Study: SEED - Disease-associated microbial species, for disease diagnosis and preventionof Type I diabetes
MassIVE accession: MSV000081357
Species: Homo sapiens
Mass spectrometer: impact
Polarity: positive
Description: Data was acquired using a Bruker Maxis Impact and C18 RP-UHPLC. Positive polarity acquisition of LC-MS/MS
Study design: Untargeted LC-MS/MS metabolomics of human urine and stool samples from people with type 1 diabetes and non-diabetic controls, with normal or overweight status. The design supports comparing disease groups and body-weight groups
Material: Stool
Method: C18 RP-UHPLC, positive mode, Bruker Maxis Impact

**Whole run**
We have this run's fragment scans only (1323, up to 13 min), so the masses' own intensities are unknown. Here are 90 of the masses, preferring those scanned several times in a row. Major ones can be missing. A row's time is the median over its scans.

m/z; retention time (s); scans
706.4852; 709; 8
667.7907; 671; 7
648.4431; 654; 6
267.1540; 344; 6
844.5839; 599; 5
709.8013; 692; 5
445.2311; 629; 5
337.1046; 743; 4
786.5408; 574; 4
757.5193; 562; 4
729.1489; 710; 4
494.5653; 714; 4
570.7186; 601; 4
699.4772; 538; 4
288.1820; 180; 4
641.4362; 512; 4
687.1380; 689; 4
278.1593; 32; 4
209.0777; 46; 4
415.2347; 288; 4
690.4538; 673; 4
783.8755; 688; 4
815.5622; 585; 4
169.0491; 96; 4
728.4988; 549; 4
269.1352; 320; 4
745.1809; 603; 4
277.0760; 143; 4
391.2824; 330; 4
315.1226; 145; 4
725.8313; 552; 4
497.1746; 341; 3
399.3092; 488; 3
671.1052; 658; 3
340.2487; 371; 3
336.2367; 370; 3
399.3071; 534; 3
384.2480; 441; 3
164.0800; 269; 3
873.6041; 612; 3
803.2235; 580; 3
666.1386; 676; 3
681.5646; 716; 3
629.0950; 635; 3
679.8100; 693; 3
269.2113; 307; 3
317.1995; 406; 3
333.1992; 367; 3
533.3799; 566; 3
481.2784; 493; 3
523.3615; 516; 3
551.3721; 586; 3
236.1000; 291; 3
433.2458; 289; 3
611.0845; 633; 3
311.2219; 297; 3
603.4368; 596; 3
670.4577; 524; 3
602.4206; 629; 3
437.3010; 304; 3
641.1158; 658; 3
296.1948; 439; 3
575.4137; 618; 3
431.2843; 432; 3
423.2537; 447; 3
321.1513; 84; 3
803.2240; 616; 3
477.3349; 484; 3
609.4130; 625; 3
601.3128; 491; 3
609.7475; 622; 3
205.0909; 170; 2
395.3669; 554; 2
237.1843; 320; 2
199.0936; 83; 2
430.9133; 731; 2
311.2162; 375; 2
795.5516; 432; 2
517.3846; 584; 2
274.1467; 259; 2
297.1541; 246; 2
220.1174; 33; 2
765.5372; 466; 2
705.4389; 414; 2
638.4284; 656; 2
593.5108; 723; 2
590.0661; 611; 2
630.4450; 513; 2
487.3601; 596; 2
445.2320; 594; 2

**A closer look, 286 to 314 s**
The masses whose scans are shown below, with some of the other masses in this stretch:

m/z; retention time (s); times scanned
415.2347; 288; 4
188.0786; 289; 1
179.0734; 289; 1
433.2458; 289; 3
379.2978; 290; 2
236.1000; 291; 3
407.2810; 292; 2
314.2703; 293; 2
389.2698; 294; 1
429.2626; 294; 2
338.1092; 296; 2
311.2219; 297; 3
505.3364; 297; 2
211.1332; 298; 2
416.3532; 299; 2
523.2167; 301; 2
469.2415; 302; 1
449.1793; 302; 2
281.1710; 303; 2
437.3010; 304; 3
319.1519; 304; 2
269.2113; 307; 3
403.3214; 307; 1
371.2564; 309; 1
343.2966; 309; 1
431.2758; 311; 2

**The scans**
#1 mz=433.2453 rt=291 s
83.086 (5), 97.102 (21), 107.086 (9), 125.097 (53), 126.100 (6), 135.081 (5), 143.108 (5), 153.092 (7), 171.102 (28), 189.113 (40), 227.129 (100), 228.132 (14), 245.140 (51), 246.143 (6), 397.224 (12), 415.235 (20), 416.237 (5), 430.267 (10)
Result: Reads as magnesium adduct ion (MgC18H39N3O5S+). Estimated probability 0.54.

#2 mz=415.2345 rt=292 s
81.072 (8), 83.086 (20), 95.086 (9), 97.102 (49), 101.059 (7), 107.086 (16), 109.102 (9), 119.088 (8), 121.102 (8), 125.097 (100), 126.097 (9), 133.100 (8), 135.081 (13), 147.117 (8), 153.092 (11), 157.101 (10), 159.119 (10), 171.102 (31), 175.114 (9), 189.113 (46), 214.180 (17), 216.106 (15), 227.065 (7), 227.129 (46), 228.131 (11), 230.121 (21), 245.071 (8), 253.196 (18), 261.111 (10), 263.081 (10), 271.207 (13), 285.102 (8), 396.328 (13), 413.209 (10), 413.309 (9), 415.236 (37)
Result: Ion formula C21H35O8+; adduct and structure open. A better scan would help confirm this. Estimated probability 0.91.
Fragment ions:
  415.236 C21H35O8+ (precursor)
  271.207 C19H27O+
  253.196 C19H25+
  227.129 C12H19O4+
  189.113 C9H17O4+
  171.102 C9H15O3+
  157.101 C12H13+
  153.092 C9H13O2+
  147.117 C11H15+
  135.081 C9H11O+
  133.100 C10H13+
  125.097 C8H13O+
  121.102 C9H13+
  109.102 C8H13+
  107.086 C8H11+
  101.059 C5H9O2+
  97.102 C7H13+
  95.086 C7H11+
  83.086 C6H11+

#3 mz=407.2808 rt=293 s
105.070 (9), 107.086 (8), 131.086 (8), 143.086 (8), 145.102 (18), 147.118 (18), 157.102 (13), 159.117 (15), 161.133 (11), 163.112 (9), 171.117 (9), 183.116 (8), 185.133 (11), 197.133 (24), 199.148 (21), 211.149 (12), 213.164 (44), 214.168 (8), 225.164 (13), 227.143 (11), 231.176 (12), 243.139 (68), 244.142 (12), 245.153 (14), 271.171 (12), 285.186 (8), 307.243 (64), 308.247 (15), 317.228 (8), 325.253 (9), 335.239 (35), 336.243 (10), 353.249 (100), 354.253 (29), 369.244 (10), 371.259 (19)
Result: Putatively 3-alpha-7-beta-12-keto (C24H38O5, [M+H]+): C(CC(=O)O)C(C)C1CCC2C3C(O)CC4CC(O)CCC4(C)C3CC(=O)C12C.
Fragment ions:
  371.259 C24H35O3+ loss of 2 H2O
  353.249 C24H33O2+ loss of 3 H2O
  335.239 C24H31O+
  325.253 C23H33O+
  307.243 C23H31+
  245.153 C16H21O2+
  231.176 C16H23O+
  213.164 C16H21+
  211.149 C16H19+
  199.148 C15H19+
  197.133 C15H17+
  185.133 C14H17+
  183.116 C14H15+
  171.117 C13H15+
  163.112 C11H15O+
  161.133 C12H17+
  159.117 C12H15+
  157.102 C12H13+
  147.118 C11H15+
  145.102 C11H13+
  143.086 C11H11+
  131.086 C10H11+
  107.086 C8H11+
  105.070 C8H9+

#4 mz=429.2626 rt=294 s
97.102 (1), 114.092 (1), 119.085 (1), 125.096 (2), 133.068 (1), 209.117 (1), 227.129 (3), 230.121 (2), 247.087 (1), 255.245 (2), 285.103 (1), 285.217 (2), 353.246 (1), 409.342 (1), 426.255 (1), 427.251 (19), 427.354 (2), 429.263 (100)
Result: Elutes with scan 3, and the two masses fit one molecule, C24H38O5, as [M+H]+ there and [M+Na]+ here. The ion is then C24H38NaO5+.

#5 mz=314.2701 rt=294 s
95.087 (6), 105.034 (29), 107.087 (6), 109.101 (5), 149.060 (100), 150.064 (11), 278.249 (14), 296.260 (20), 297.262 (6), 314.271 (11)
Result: Ion formula C18H36NO3+; adduct and structure open.

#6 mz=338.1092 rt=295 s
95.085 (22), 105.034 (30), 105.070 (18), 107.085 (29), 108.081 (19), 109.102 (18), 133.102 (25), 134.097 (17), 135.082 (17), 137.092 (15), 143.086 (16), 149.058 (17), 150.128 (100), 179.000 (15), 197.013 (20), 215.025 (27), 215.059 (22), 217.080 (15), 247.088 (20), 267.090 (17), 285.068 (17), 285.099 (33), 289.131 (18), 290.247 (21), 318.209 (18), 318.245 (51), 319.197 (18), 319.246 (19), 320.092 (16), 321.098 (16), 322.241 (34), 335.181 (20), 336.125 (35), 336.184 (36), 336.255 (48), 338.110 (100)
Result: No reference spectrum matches. Formula: undetermined. Fragments with one fitting formula: 150.128 C10H16N+, 109.102 C8H13+.

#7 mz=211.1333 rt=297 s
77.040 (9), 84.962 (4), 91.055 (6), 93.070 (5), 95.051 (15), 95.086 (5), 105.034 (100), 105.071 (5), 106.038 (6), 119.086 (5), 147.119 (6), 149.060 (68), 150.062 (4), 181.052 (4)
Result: C12H19O3+; most likely C12H18O3 as [M+H]+. No structure assigned. Estimated probability 0.83.
Fragment ions:
  149.060 C9H9O2+
  119.086 C9H11+ loss of C3H8O3
  105.071 C8H9+
  105.034 C7H5O+
  95.086 C7H11+
  93.070 C7H9+
  91.055 C7H7+
  77.040 C6H5+

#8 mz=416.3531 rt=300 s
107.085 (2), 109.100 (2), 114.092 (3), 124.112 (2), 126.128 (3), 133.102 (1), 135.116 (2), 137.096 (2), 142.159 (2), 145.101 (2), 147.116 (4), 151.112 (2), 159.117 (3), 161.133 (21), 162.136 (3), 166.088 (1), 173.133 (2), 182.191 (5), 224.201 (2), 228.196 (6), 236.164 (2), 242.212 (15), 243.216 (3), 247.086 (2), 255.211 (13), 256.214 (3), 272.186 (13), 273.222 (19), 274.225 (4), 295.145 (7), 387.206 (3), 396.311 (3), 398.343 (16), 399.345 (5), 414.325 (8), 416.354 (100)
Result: [M+H]+ of C27H45NO2; best candidate, uncertain: Tomatidine, CC1CCC2(NC1)OC1CC3C4CCC5CC(O)CCC5(C)C4CCC3(C)C1C2C. Estimated probability 0.58.
Fragment ions:
  416.354 C27H46NO2+ (precursor)
  398.343 C27H44NO+ loss of H2O
  273.222 C19H29O+
  255.211 C19H27+
  242.212 C14H28NO2+
  236.164 C14H22NO2+
  228.196 C13H26NO2+
  224.201 C14H26NO+
  182.191 C12H24N+
  173.133 C13H17+
  161.133 C12H17+
  159.117 C12H15+
  151.112 C10H15O+
  147.116 C11H15+
  145.101 C11H13+
  142.159 C9H20N+
  137.096 C9H13O+
  135.116 C10H15+
  133.102 C10H13+
  126.128 C8H16N+
  124.112 C8H14N+
  114.092 C6H12NO+
  109.100 C8H13+
  107.085 C8H11+
Possible structures for C27H45NO2 [M+H]+ (probability):
  Tomatidine, CC1CCC2(NC1)OC1CC3C4CCC5CC(O)CCC5(C)C4CCC3(C)C1C2C (0.58)
  CC1=C(CCC(C)CN)OC2CC3C4CCC5CC(O)CCC5(C)C4CCC3(C)C12 (0.07)
  something else (0.35)

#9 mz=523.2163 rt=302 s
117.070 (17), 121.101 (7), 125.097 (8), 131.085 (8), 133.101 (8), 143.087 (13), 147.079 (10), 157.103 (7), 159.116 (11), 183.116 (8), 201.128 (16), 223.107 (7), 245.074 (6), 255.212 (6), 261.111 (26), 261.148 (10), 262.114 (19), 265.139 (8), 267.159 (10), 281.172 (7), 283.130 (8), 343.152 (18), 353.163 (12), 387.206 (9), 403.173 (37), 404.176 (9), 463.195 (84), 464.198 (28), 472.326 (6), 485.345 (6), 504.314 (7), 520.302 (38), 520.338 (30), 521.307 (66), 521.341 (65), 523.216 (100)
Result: C24H36NaO11+; most likely C24H36O11 as [M+Na]+. No structure assigned. Estimated probability 0.72.
Fragment ions:
  523.216 C24H36NaO11+ (precursor)
  353.163 C18H25O7+
  343.152 C18H24NaO5+
  265.139 C13H22NaO4+
  255.212 C19H27+
  223.107 C14H16NaO+
  201.128 C14H17O+
  159.116 C12H15+
  143.087 C11H11+
  133.101 C10H13+
  125.097 C8H13O+
  121.101 C9H13+
  117.070 C9H9+

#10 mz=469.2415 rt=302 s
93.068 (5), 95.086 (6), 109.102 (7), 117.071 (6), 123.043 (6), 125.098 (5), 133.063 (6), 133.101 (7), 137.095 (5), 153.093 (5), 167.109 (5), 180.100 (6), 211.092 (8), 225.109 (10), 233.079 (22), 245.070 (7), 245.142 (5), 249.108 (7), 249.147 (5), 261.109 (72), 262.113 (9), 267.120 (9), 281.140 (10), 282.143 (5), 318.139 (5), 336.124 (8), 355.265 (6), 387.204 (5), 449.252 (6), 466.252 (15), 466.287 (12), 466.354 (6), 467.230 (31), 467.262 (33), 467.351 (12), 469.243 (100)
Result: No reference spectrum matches. Formula: undetermined. Fragments with one fitting formula: 109.102 C8H13+, 95.086 C7H11+.

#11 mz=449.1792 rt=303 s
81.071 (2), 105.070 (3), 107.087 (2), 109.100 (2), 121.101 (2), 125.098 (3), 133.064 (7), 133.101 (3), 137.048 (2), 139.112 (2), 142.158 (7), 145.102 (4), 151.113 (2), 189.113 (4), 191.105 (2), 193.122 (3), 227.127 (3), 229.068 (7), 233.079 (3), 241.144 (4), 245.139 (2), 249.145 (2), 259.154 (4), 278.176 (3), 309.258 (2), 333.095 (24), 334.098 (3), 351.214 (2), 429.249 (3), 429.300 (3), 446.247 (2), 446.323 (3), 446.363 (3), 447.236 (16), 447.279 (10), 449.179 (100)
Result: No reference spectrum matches. Formula: undetermined. Fragments with one fitting formula: 142.158 C9H20N+, 125.098 C8H13O+, 107.087 C8H11+, 81.071 C6H9+.

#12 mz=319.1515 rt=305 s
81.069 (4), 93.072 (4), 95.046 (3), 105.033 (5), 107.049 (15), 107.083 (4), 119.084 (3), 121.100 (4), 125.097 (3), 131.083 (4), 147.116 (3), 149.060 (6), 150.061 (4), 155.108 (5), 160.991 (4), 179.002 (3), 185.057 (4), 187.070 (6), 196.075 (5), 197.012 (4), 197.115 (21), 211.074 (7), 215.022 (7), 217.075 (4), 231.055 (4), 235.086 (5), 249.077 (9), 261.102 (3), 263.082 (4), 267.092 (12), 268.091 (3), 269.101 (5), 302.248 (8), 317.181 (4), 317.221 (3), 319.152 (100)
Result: Best ion formula, uncertain: C16H24NaO5+. The call may need more than this one scan.

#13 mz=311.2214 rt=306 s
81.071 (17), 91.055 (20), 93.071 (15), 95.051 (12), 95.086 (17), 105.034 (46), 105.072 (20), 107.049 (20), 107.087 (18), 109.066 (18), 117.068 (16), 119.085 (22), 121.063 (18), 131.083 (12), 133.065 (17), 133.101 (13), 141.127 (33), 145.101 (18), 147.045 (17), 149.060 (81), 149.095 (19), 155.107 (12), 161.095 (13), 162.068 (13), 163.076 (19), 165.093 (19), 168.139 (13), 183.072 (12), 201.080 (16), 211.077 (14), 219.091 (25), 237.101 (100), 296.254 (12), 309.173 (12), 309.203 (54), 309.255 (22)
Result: Best ion formula, uncertain: C18H31O4+. Estimated probability 0.56.
Fragment ions:
  163.076 C10H11O2+
  161.095 C11H13O+
  155.107 C9H15O2+
  149.095 C10H13O+
  149.060 C9H9O2+
  147.045 C9H7O2+
  145.101 C11H13+
  141.127 C9H17O+
  133.101 C10H13+
  133.065 C9H9O+
  121.063 C8H9O+
  119.085 C9H11+
  117.068 C9H9+
  109.066 C7H9O+
  107.087 C8H11+
  107.049 C7H7O+
  105.034 C7H5O+
  95.086 C7H11+
  93.071 C7H9+
  91.055 C7H7+
  81.071 C6H9+

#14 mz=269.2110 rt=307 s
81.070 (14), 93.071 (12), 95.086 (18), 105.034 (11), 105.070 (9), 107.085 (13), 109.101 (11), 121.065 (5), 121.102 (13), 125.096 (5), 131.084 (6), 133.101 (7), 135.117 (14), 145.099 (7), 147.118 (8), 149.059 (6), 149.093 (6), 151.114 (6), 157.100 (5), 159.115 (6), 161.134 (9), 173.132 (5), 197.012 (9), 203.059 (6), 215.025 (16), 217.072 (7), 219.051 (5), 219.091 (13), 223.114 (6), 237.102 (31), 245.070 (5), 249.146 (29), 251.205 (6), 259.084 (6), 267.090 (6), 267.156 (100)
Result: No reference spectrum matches. Formula: undetermined. Fragments with one fitting formula: 135.117 C10H15+, 121.102 C9H13+, 109.101 C8H13+, 95.086 C7H11+, 93.071 C7H9+, 81.070 C6H9+.

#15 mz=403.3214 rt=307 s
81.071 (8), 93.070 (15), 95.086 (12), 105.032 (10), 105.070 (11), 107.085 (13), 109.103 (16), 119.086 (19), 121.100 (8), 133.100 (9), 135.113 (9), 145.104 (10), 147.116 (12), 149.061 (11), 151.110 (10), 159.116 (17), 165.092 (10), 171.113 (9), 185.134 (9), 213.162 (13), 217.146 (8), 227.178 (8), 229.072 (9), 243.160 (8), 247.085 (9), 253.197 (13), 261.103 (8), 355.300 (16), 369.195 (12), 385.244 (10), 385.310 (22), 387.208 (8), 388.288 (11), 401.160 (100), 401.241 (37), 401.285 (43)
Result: Best ion formula, uncertain: C26H43O3+.

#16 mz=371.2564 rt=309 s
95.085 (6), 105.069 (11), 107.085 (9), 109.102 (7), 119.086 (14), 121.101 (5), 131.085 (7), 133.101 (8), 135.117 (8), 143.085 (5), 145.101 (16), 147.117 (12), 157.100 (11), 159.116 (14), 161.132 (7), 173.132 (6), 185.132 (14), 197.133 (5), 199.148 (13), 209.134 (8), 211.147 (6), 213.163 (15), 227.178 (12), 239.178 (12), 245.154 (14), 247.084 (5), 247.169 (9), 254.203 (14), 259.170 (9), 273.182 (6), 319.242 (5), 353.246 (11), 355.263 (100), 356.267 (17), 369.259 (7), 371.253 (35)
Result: Ion formula C24H35O3+; adduct and structure open. Estimated probability 0.99.
Fragment ions:
  353.246 C24H33O2+ loss of H2O
  273.182 C18H25O2+ loss of C6H10O
  259.170 C17H23O2+
  247.169 C16H23O2+
  245.154 C16H21O2+
  239.178 C18H23+
  227.178 C17H23+
  213.163 C16H21+
  211.147 C16H19+
  209.134 C16H17+
  199.148 C15H19+
  197.133 C15H17+
  185.132 C14H17+
  173.132 C13H17+
  161.132 C12H17+
  159.116 C12H15+
  157.100 C12H13+
  147.117 C11H15+
  145.101 C11H13+
  143.085 C11H11+
  135.117 C10H15+
  133.101 C10H13+
  131.085 C10H11+
  121.101 C9H13+
  119.086 C9H11+
  109.102 C8H13+
  107.085 C8H11+
  105.069 C8H9+
  95.085 C7H11+

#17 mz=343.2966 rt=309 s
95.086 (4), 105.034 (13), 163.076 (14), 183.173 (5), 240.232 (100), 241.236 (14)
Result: Ion formula C19H39N2O3+; adduct and structure open. Estimated probability 1.00.
Fragment ions:
  240.232 C15H30NO+
  183.173 C12H23O+
  163.076 C10H11O2+
  105.034 C7H5O+
  95.086 C7H11+

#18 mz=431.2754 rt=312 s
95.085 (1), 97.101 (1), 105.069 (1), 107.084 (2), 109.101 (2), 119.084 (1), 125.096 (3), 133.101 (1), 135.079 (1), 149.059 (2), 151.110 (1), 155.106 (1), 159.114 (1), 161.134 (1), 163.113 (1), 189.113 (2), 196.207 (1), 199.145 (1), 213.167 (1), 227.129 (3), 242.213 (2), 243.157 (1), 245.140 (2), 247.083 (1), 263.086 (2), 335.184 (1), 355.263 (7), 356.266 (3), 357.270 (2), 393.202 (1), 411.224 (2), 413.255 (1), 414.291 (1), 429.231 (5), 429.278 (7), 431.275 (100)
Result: Best ion formula, uncertain: C24H40NaO5+. A better scan would help confirm this. Estimated probability 0.76.
Fragment ions:
  431.275 C24H40NaO5+ (precursor)
  263.086 C12H16NaO5+
  245.140 C12H21O5+
  227.129 C12H19O4+
  189.113 C9H17O4+
  163.113 C11H15O+
  155.106 C9H15O2+
  149.059 C9H9O2+
  133.101 C10H13+
  125.096 C8H13O+
  109.101 C8H13+
  105.069 C8H9+
  97.101 C7H13+
  95.085 C7H11+

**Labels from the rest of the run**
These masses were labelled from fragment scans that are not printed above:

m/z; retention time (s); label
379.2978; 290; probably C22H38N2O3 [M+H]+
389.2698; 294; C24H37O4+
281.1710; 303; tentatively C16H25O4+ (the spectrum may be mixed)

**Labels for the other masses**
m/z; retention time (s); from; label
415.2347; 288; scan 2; probably C21H35O8+
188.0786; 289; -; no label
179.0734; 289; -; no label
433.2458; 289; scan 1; probably a magnesium adduct ion
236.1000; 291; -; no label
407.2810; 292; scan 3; putatively 3-alpha-7-beta-12-keto, C24H38O5 [M+H]+
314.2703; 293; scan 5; probably C18H36NO3+
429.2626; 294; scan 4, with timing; probably [M+Na]+ of the molecule that gives 407.2810 (putatively 3-alpha-7-beta-12-keto)
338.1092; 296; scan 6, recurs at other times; no label (perhaps background, or a peak's tail)
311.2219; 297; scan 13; tentatively C18H31O4+
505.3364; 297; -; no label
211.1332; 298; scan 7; probably C12H18O3 [M+H]+
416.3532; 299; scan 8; tentatively Tomatidine, C27H45NO2 [M+H]+
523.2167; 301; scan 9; probably C24H36O11 [M+Na]+
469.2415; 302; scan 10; no label
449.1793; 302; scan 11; no label
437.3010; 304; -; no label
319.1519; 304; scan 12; tentatively C16H24NaO5+
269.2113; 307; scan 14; no label
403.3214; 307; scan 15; tentatively C26H43O3+
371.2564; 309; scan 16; C24H35O3+
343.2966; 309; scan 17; C19H39N2O3+
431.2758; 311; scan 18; tentatively C24H40NaO5+

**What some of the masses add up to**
- At 292 s, 2 masses probably come from one molecule, putatively 3-alpha-7-beta-12-keto (C24H38O5): 407.2810 [M+H]+ and 429.2626 [M+Na]+.